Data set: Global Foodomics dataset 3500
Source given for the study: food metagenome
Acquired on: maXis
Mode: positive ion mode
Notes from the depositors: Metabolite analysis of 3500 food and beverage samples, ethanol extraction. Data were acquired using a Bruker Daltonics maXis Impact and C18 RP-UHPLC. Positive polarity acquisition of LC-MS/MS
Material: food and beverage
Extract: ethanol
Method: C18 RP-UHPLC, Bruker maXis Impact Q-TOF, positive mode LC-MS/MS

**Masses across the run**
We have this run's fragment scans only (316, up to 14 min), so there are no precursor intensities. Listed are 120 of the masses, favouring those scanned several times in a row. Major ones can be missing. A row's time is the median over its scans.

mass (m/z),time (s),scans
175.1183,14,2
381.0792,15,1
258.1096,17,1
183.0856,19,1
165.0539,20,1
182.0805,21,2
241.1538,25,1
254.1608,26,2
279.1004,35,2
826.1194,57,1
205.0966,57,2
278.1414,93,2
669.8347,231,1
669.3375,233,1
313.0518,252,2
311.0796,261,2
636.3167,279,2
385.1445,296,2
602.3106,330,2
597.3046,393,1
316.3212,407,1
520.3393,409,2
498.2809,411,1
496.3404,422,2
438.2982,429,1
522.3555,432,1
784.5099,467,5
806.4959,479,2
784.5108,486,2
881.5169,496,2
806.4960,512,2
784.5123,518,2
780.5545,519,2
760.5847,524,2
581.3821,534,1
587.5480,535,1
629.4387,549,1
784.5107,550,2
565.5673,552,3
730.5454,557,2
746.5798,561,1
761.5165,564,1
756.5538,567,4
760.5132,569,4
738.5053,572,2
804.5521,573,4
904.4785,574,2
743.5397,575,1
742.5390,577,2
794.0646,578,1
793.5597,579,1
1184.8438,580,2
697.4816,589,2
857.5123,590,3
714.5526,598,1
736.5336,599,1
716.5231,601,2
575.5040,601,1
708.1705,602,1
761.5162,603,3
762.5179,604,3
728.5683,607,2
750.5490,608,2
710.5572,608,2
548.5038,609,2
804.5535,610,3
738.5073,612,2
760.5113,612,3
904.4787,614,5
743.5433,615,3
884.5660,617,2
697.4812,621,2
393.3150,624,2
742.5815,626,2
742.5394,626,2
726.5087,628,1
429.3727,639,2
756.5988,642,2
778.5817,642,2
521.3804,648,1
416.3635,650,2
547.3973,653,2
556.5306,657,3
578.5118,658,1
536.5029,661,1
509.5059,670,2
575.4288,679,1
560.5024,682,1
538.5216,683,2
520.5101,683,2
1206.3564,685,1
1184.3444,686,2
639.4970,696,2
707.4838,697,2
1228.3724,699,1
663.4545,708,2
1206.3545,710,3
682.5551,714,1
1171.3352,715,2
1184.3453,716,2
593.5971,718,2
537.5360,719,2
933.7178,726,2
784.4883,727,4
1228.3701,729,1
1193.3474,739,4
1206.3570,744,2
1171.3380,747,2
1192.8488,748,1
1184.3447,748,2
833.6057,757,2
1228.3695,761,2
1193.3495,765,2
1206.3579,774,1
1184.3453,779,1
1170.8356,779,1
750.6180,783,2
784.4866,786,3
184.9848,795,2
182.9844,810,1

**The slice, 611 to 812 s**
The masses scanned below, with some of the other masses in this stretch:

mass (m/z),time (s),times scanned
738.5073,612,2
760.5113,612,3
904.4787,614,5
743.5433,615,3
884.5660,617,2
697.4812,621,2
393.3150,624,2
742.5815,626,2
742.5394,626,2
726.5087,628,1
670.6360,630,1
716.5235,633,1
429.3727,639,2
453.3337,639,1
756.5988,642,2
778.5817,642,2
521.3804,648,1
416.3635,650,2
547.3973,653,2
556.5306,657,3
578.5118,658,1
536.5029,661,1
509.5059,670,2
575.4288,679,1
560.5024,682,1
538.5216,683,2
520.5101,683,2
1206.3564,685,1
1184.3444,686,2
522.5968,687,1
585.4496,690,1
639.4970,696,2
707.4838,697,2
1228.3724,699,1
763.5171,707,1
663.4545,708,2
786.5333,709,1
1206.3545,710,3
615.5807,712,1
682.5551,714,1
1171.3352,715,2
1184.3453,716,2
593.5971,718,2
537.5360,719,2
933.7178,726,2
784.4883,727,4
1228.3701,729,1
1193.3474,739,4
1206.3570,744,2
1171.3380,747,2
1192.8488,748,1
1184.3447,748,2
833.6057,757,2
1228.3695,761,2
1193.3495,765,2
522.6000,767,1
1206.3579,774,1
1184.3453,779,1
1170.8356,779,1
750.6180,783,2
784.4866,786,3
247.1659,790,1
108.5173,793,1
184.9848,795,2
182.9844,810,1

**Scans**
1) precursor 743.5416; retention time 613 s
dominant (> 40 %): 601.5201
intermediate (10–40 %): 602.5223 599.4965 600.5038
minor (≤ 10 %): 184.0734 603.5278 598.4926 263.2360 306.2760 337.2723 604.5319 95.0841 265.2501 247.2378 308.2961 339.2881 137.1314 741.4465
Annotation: Tentative composition C41H77NO8P+. The selected precursor is its M+1 isotope peak. (p = 0.83)

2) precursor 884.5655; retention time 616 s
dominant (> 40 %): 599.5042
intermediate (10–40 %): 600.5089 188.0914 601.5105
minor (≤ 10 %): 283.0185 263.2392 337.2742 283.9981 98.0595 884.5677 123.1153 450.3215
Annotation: Tentative composition C47H83NO12P+. This ion alone may not settle the call. (p = 0.78).
Annotated peaks:
- 884.5677 = C47H83NO12P+ (precursor)
- 599.5042 = C39H67O4+
- 337.2742 = C21H37O3+
- 283.0185 = C8H12O9P+
- 188.0914 = C8H14NO4+

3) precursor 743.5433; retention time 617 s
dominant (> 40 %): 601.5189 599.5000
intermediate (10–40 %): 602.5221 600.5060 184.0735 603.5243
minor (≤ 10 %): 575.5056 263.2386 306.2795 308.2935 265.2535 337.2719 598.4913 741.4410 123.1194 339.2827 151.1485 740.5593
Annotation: Tentative composition C41H77NO8P+. (p = 0.85) Class: Glycerophospholipids. The selected precursor is its M+1 isotope peak.

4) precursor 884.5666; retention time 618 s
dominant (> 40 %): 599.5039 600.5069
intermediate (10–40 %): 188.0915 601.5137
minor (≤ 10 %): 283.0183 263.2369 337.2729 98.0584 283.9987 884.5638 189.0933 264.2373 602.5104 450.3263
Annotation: Tentative composition C47H83NO12P+. This ion alone may not settle the call. (p = 0.84).
Annotated peaks:
- 884.5638 = C47H83NO12P+ (precursor)
- 601.5137 = C39H69O4+
- 599.5039 = C39H67O4+
- 337.2729 = C21H37O3+
- 263.2369 = C18H31O+
- 188.0915 = C8H14NO4+

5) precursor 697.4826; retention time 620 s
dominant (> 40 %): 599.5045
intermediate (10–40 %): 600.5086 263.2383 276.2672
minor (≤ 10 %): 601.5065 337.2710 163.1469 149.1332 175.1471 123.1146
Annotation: A weak lead: PA 36:4, C39H69O8P, [M+H]+. (p = 0.51).
Annotated peaks:
- 599.5045 = C39H67O4+ (loss of H3PO4)
- 337.2710 = C21H37O3+
- 175.1471 = C13H19+
- 163.1469 = C12H19+

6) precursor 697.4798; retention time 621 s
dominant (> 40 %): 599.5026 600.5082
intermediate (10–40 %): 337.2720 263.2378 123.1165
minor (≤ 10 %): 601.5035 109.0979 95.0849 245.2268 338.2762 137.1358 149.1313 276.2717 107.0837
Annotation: A weak lead: PA 36:4, C39H69O8P, [M+H]+. (p = 0.52).
Annotated peaks:
- 599.5026 = C39H67O4+ (loss of H3PO4)
- 337.2720 = C21H37O3+
- 245.2268 = C18H29+
- 149.1313 = C11H17+
- 123.1165 = C9H15+
- 95.0849 = C7H11+

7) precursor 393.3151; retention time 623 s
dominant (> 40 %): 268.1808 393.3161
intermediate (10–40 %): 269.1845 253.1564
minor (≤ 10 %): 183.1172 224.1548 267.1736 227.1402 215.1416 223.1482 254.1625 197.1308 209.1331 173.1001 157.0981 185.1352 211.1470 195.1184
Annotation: Tentative composition C28H41O+. The call may need more than this one scan. (p = 0.70).
Annotated peaks:
- 393.3161 = C28H41O+ (precursor)
- 268.1808 = C19H24O+•
- 267.1736 = C19H23O+
- 253.1564 = C18H21O+
- 223.1482 = C17H19+
- 215.1416 = C15H19O+
- 211.1470 = C16H19+
- 197.1308 = C15H17+
- 183.1172 = C14H15+
Ranked candidates for C28H40O [M+H]+:
- Ergosta-4,6,8(14),22-tetraen-3-one, CC(C)C(C)C=CC(C)C1CCC2=C3C=CC4=CC(=O)CCC4(C)C3CCC21C (0.26)
- none of these (0.74)

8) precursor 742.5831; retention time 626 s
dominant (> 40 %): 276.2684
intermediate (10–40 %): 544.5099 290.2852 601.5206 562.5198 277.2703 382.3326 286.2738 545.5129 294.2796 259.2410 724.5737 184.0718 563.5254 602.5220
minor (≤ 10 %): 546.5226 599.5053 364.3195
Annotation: Ion C42H80NO9+, likely [M+H]+ of C42H79NO9; structure open. (p = 0.92).
Annotated peaks:
- 724.5737 = C42H78NO8+ (loss of H2O)
- 562.5198 = C36H68NO3+
- 546.5226 = C36H68NO2+
- 544.5099 = C36H66NO2+
- 364.3195 = C23H42NO2+
- 294.2796 = C19H36NO+
- 286.2738 = C17H36NO2+
- 276.2684 = C19H34N+
- 259.2410 = C19H31+

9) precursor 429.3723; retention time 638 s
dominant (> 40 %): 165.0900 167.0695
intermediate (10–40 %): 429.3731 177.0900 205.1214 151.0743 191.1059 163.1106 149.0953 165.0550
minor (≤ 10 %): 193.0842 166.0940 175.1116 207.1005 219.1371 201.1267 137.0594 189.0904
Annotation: Tentative composition C29H49O2+. (p = 0.58).
Annotated peaks:
- 429.3731 = C29H49O2+ (precursor)
- 219.1371 = C14H19O2+
- 205.1214 = C13H17O2+
- 201.1267 = C14H17O+
- 191.1059 = C12H15O2+
- 189.0904 = C12H13O2+
- 177.0900 = C11H13O2+
- 175.1116 = C12H15O+
- 165.0900 = C10H13O2+
- 163.1106 = C11H15O+
- 151.0743 = C9H11O2+
- 149.0953 = C10H13O+
- 137.0594 = C8H9O2+

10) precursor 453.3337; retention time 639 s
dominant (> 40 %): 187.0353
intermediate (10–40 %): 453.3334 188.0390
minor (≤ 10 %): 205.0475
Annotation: Tentative composition C28H46NaO3+. (p = 0.58).
Annotated peaks:
- 453.3334 = C28H46NaO3+ (precursor)
- 187.0353 = C9H8NaO3+
Ranked candidates for C28H46O3 [M+Na]+:
- Cc1c(O)cc2c(c1C=O)OC(C)(CCCC(C)CCCC(C)CCCC(C)C)CC2 (0.11)
- Cc1cc(O)c(C=O)c2c1OC(C)(CCCC(C)CCCC(C)CCCC(C)C)CC2 (0.10)
- CC(=O)c1c(O)ccc2c1OC(C)(CCCC(C)CCCC(C)CCCC(C)C)CC2 (0.06)
- CC(=O)c1cc2c(cc1O)OC(C)(CCCC(C)CCCC(C)CCCC(C)C)CC2 (0.04)
- none of these (0.69)

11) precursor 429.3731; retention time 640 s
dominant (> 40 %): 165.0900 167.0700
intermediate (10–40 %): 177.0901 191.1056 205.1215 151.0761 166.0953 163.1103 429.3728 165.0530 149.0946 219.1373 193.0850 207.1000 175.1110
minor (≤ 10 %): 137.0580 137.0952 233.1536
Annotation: Tentative composition C29H49O2+. (p = 0.58).
Annotated peaks:
- 429.3728 = C29H49O2+ (precursor)
- 233.1536 = C15H21O2+
- 219.1373 = C14H19O2+
- 205.1215 = C13H17O2+
- 191.1056 = C12H15O2+
- 177.0901 = C11H13O2+
- 175.1110 = C12H15O+
- 165.0900 = C10H13O2+
- 163.1103 = C11H15O+
- 149.0946 = C10H13O+
- 137.0952 = C9H13O+

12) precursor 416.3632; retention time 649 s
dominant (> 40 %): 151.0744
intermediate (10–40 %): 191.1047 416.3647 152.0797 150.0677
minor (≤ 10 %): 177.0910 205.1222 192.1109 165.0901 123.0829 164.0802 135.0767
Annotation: Formula candidates: C26H46N3O+, score 0.27.

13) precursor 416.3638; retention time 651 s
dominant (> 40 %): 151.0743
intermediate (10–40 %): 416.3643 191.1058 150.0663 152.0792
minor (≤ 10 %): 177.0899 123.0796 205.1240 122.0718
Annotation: Formula candidates: C26H46N3O+, score 0.27.

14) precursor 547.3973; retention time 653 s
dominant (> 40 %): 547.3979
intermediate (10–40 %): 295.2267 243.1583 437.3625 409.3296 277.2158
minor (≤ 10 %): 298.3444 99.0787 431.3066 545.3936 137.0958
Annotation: Tentative composition C31H56NaO6+.
Annotated peaks:
- 437.3625 = C27H49O4+
- 295.2267 = C18H31O3+
- 277.2158 = C18H29O2+
- 243.1583 = C13H23O4+
- 137.0958 = C9H13O+

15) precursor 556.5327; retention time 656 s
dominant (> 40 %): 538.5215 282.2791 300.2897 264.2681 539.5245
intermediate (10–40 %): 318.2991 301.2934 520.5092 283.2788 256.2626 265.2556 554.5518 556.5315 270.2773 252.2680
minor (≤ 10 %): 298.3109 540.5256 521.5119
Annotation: The ion is C34H70NO4+. (p = 1.00).
Annotated peaks:
- 556.5315 = C34H70NO4+ (precursor)
- 520.5092 = C34H66NO2+ (loss of 2 H2O)
- 318.2991 = C18H40NO3+
- 300.2897 = C18H38NO2+
- 298.3109 = C19H40NO+
- 282.2791 = C18H36NO+
- 270.2773 = C17H36NO+
- 264.2681 = C18H34N+
- 256.2626 = C16H34NO+
- 252.2680 = C17H34N+

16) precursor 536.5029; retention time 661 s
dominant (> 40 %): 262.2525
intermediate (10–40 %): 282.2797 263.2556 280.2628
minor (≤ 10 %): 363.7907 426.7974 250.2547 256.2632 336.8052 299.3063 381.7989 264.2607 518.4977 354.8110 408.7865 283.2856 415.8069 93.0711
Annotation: Ion C34H66NO3+, likely [M+H]+ of C34H65NO3; structure open. This scan alone may not settle the call. (p = 0.81).
Annotated peaks:
- 282.2797 = C18H36NO+
- 280.2628 = C18H34NO+
- 262.2525 = C18H32N+
- 256.2632 = C16H34NO+

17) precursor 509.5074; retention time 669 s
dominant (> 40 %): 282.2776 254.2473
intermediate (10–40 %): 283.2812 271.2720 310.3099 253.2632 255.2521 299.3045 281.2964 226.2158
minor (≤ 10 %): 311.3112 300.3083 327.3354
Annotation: [M+H]+ of C32H64N2O2; a weak lead is N-[2-(tetradecanoylamino)ethyl]hexadecanamide, CCCCCCCCCCCCCCCC(=O)NCCNC(=O)CCCCCCCCCCCCC or something close to it. (p = 0.50).
Annotated peaks:
- 310.3099 = C20H40NO+
- 299.3045 = C18H39N2O+
- 282.2776 = C18H36NO+
- 271.2720 = C16H35N2O+
- 254.2473 = C16H32NO+
- 253.2632 = C16H33N2+
- 226.2158 = C14H28NO+

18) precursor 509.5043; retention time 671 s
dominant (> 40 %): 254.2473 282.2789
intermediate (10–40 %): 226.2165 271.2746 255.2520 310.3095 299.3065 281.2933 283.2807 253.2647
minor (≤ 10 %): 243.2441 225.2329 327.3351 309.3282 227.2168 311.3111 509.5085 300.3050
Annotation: [M+H]+ of C32H64N2O2; a weak lead is N-[2-(tetradecanoylamino)ethyl]hexadecanamide, CCCCCCCCCCCCCCCC(=O)NCCNC(=O)CCCCCCCCCCCCC or something close to it. (p = 0.50). Class: Fatty Acyls.
Annotated peaks:
- 327.3351 = C20H43N2O+
- 310.3095 = C20H40NO+
- 282.2789 = C18H36NO+
- 281.2933 = C18H37N2+
- 271.2746 = C16H35N2O+
- 254.2473 = C16H32NO+
- 226.2165 = C14H28NO+
- 225.2329 = C14H29N2+

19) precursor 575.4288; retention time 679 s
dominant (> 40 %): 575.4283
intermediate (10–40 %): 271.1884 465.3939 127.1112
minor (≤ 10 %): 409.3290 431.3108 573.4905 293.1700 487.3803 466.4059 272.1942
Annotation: Ion C33H60NaO6+, likely [M+Na]+ of C33H60O6; structure open. (p = 0.92). Class: Glycerolipids. This scan alone may not settle the call.
Annotated peaks:
- 575.4283 = C33H60NaO6+ (precursor)
- 465.3939 = C29H53O4+
- 431.3108 = C25H44NaO4+
- 293.1700 = C15H26NaO4+
- 127.1112 = C8H15O+

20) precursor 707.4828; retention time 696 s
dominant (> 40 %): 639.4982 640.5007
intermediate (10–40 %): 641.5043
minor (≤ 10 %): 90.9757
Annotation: Tentative composition C42H68NaO7+. This ion alone may not settle the call. (p = 0.52).
Annotated peaks:
- 639.4982 = C41H67O5+ (loss of CHNaO2)

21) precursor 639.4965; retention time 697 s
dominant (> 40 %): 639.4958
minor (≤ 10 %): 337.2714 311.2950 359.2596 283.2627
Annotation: Tentative composition C41H67O5+.
Annotated peaks:
- 639.4958 = C41H67O5+ (precursor)
- 337.2714 = C21H37O3+
- 311.2950 = C20H39O2+
- 283.2627 = C18H35O2+

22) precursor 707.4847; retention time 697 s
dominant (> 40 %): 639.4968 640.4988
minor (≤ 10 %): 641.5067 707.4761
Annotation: Tentative composition C42H68NaO7+. This ion alone may not settle the call. (p = 0.63)

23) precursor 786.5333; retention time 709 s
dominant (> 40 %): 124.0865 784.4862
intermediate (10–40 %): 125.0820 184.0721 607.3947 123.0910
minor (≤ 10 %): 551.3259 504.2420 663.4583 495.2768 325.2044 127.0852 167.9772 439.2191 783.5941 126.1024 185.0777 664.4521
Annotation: Tentative composition C42H77NO10P+. This scan alone may not settle the call. Much of the strong signal is not assigned to this ion.

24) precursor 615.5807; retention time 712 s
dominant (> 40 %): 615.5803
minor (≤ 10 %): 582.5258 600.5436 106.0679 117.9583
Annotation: Likely inorganic or metal-containing ion. (p = 0.65)

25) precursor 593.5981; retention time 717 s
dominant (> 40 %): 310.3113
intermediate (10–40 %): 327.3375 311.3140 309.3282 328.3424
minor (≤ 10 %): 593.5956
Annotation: The ion is C38H77N2O2+. This scan alone may not settle the call.

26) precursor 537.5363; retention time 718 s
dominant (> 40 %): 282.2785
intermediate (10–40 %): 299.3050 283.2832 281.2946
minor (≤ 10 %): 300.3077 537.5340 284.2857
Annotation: [M+H]+ of C34H68N2O2; a weak lead is N-[2-(hexadecanoylamino)ethyl]hexadecanamide, CCCCCCCCCCCCCCCC(=O)NCCNC(=O)CCCCCCCCCCCCCCC or something close to it. (p = 0.68). Class: Fatty Acyls.
Annotated peaks:
- 537.5340 = C34H69N2O2+ (precursor)
- 299.3050 = C18H39N2O+
- 282.2785 = C18H36NO+
- 281.2946 = C18H37N2+

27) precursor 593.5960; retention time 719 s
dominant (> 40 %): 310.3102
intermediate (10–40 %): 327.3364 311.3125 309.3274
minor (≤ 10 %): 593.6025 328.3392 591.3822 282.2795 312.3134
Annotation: Likely CCCCCCCCCCCCCCCCCC(=O)NCCNC(=O)CCCCCCCCCCCCCCCCC or a close isomer (C38H76N2O2, [M+H]+). (p = 0.75). Class: Fatty Acyls.
Annotated peaks:
- 593.6025 = C38H77N2O2+ (precursor)
- 327.3364 = C20H43N2O+
- 310.3102 = C20H40NO+
- 282.2795 = C18H36NO+

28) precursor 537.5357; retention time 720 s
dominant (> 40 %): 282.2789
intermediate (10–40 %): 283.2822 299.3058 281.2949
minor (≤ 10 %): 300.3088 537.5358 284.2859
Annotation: [M+H]+ of C34H68N2O2; a weak lead is N-[2-(hexadecanoylamino)ethyl]hexadecanamide, CCCCCCCCCCCCCCCC(=O)NCCNC(=O)CCCCCCCCCCCCCCC or something close to it. (p = 0.68). Class: Fatty Acyls.
Annotated peaks:
- 537.5358 = C34H69N2O2+ (precursor)
- 299.3058 = C18H39N2O+
- 282.2789 = C18H36NO+
- 281.2949 = C18H37N2+

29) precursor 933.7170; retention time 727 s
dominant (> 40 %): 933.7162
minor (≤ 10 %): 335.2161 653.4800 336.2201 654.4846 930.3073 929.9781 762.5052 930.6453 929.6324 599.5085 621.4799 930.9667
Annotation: Tentative composition C57H98NaO8+. This scan alone may not settle the call.

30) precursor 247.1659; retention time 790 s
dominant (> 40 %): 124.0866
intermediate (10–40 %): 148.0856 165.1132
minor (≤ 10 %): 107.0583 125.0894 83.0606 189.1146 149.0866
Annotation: Tentative composition C12H19N6+. (p = 0.74).
Annotated peaks:
- 165.1132 = C8H13N4+ (loss of C4H6N2)
- 148.0856 = C8H10N3+ (loss of C4H9N3)
- 124.0866 = C6H10N3+

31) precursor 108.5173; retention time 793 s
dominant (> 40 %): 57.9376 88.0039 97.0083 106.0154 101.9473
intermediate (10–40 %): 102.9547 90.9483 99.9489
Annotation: Likely inorganic or metal-containing ion. This scan alone may not settle the call. (p = 0.78)

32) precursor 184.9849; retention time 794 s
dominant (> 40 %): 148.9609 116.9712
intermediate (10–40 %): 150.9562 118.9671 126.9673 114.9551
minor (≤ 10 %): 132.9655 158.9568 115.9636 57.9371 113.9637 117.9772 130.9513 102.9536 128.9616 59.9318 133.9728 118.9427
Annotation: Likely inorganic or metal-containing ion. (p = 0.80)

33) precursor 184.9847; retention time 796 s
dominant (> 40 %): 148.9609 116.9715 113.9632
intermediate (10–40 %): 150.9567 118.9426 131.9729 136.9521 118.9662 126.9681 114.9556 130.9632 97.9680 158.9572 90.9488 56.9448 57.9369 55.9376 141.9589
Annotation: Likely inorganic or metal-containing ion. (p = 0.80)

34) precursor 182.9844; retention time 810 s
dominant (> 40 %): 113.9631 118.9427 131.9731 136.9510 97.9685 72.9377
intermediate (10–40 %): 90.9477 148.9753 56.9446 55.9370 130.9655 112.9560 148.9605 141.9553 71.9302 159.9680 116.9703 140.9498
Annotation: Likely inorganic or metal-containing ion. (p = 0.80)

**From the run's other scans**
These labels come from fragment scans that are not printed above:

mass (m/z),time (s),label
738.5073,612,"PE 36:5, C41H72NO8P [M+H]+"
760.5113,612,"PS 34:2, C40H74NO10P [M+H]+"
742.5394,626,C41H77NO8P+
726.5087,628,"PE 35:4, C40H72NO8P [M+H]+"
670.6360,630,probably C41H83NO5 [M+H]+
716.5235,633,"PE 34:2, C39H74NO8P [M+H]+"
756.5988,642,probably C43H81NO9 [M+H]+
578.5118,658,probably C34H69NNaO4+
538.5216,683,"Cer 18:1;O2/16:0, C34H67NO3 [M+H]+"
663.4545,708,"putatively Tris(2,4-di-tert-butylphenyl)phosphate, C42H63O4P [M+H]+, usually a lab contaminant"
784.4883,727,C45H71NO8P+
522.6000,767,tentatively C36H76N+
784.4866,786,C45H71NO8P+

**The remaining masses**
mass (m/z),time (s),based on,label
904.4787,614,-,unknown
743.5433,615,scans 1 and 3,perhaps an isotope peak of C41H77NO8P+
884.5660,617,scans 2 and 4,tentatively C47H83NO12P+
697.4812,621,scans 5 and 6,"tentatively PA 36:4, C39H69O8P [M+H]+"
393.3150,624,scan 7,tentatively C28H41O+
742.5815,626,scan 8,probably C42H79NO9 [M+H]+
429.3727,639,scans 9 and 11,tentatively C29H49O2+
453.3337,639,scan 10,tentatively C28H46NaO3+
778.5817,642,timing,probably [M+Na]+ of the molecule that gives 756.5988 (C43H81NO9)
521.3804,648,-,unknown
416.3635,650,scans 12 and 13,unknown
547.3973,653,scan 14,tentatively C31H56NaO6+
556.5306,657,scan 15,C34H70NO4+
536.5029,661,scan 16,probably C34H65NO3 [M+H]+
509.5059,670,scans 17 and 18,"tentatively N-[2-(tetradecanoylamino)ethyl]hexadecanamide or an isomer, C32H64N2O2 [M+H]+, usually a lab contaminant"
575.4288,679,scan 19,probably C33H60O6 [M+Na]+
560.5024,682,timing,probably [M+Na]+ of the molecule that gives 538.5216 (Cer 18:1;O2/16:0)
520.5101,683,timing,probably [M+H-H2O]+ of the molecule that gives 538.5216 (Cer 18:1;O2/16:0)
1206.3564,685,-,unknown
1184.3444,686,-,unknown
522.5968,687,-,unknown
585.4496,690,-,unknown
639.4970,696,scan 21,tentatively C41H67O5+
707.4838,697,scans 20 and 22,tentatively C42H68NaO7+
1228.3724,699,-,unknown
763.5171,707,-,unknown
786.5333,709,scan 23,tentatively C42H77NO10P+ (the spectrum may be mixed)
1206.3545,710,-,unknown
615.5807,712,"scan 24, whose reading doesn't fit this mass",unknown
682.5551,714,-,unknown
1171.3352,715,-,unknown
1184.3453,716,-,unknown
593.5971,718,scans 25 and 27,"likely CCCCCCCCCCCCCCCCCC(=O)NCCNC(=O)CCCCCCCCCCCCCCCCC or an isomer, C38H76N2O2 [M+H]+, usually a lab contaminant"
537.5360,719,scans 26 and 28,"tentatively N-[2-(hexadecanoylamino)ethyl]hexadecanamide or an isomer, C34H68N2O2 [M+H]+, usually a lab contaminant"
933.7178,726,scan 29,tentatively C57H98NaO8+
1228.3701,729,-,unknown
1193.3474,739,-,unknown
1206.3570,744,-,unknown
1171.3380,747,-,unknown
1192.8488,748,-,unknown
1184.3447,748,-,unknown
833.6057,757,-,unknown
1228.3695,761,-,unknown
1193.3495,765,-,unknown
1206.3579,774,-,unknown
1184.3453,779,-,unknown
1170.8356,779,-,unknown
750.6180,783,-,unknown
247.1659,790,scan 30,tentatively C12H19N6+
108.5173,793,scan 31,probably an inorganic or metal-containing ion
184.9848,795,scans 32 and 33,probably an inorganic or metal-containing ion
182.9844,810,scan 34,probably an inorganic or metal-containing ion

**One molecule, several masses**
- At 642 s, 2 masses probably come from one molecule, C43H81NO9: 756.5988 [M+H]+ and 778.5817 [M+Na]+.
- At 683 s, 3 masses probably come from one molecule, Cer 18:1;O2/16:0 (C34H67NO3): 538.5216 [M+H]+, 560.5024 [M+Na]+ and 520.5101 [M+H-H2O]+.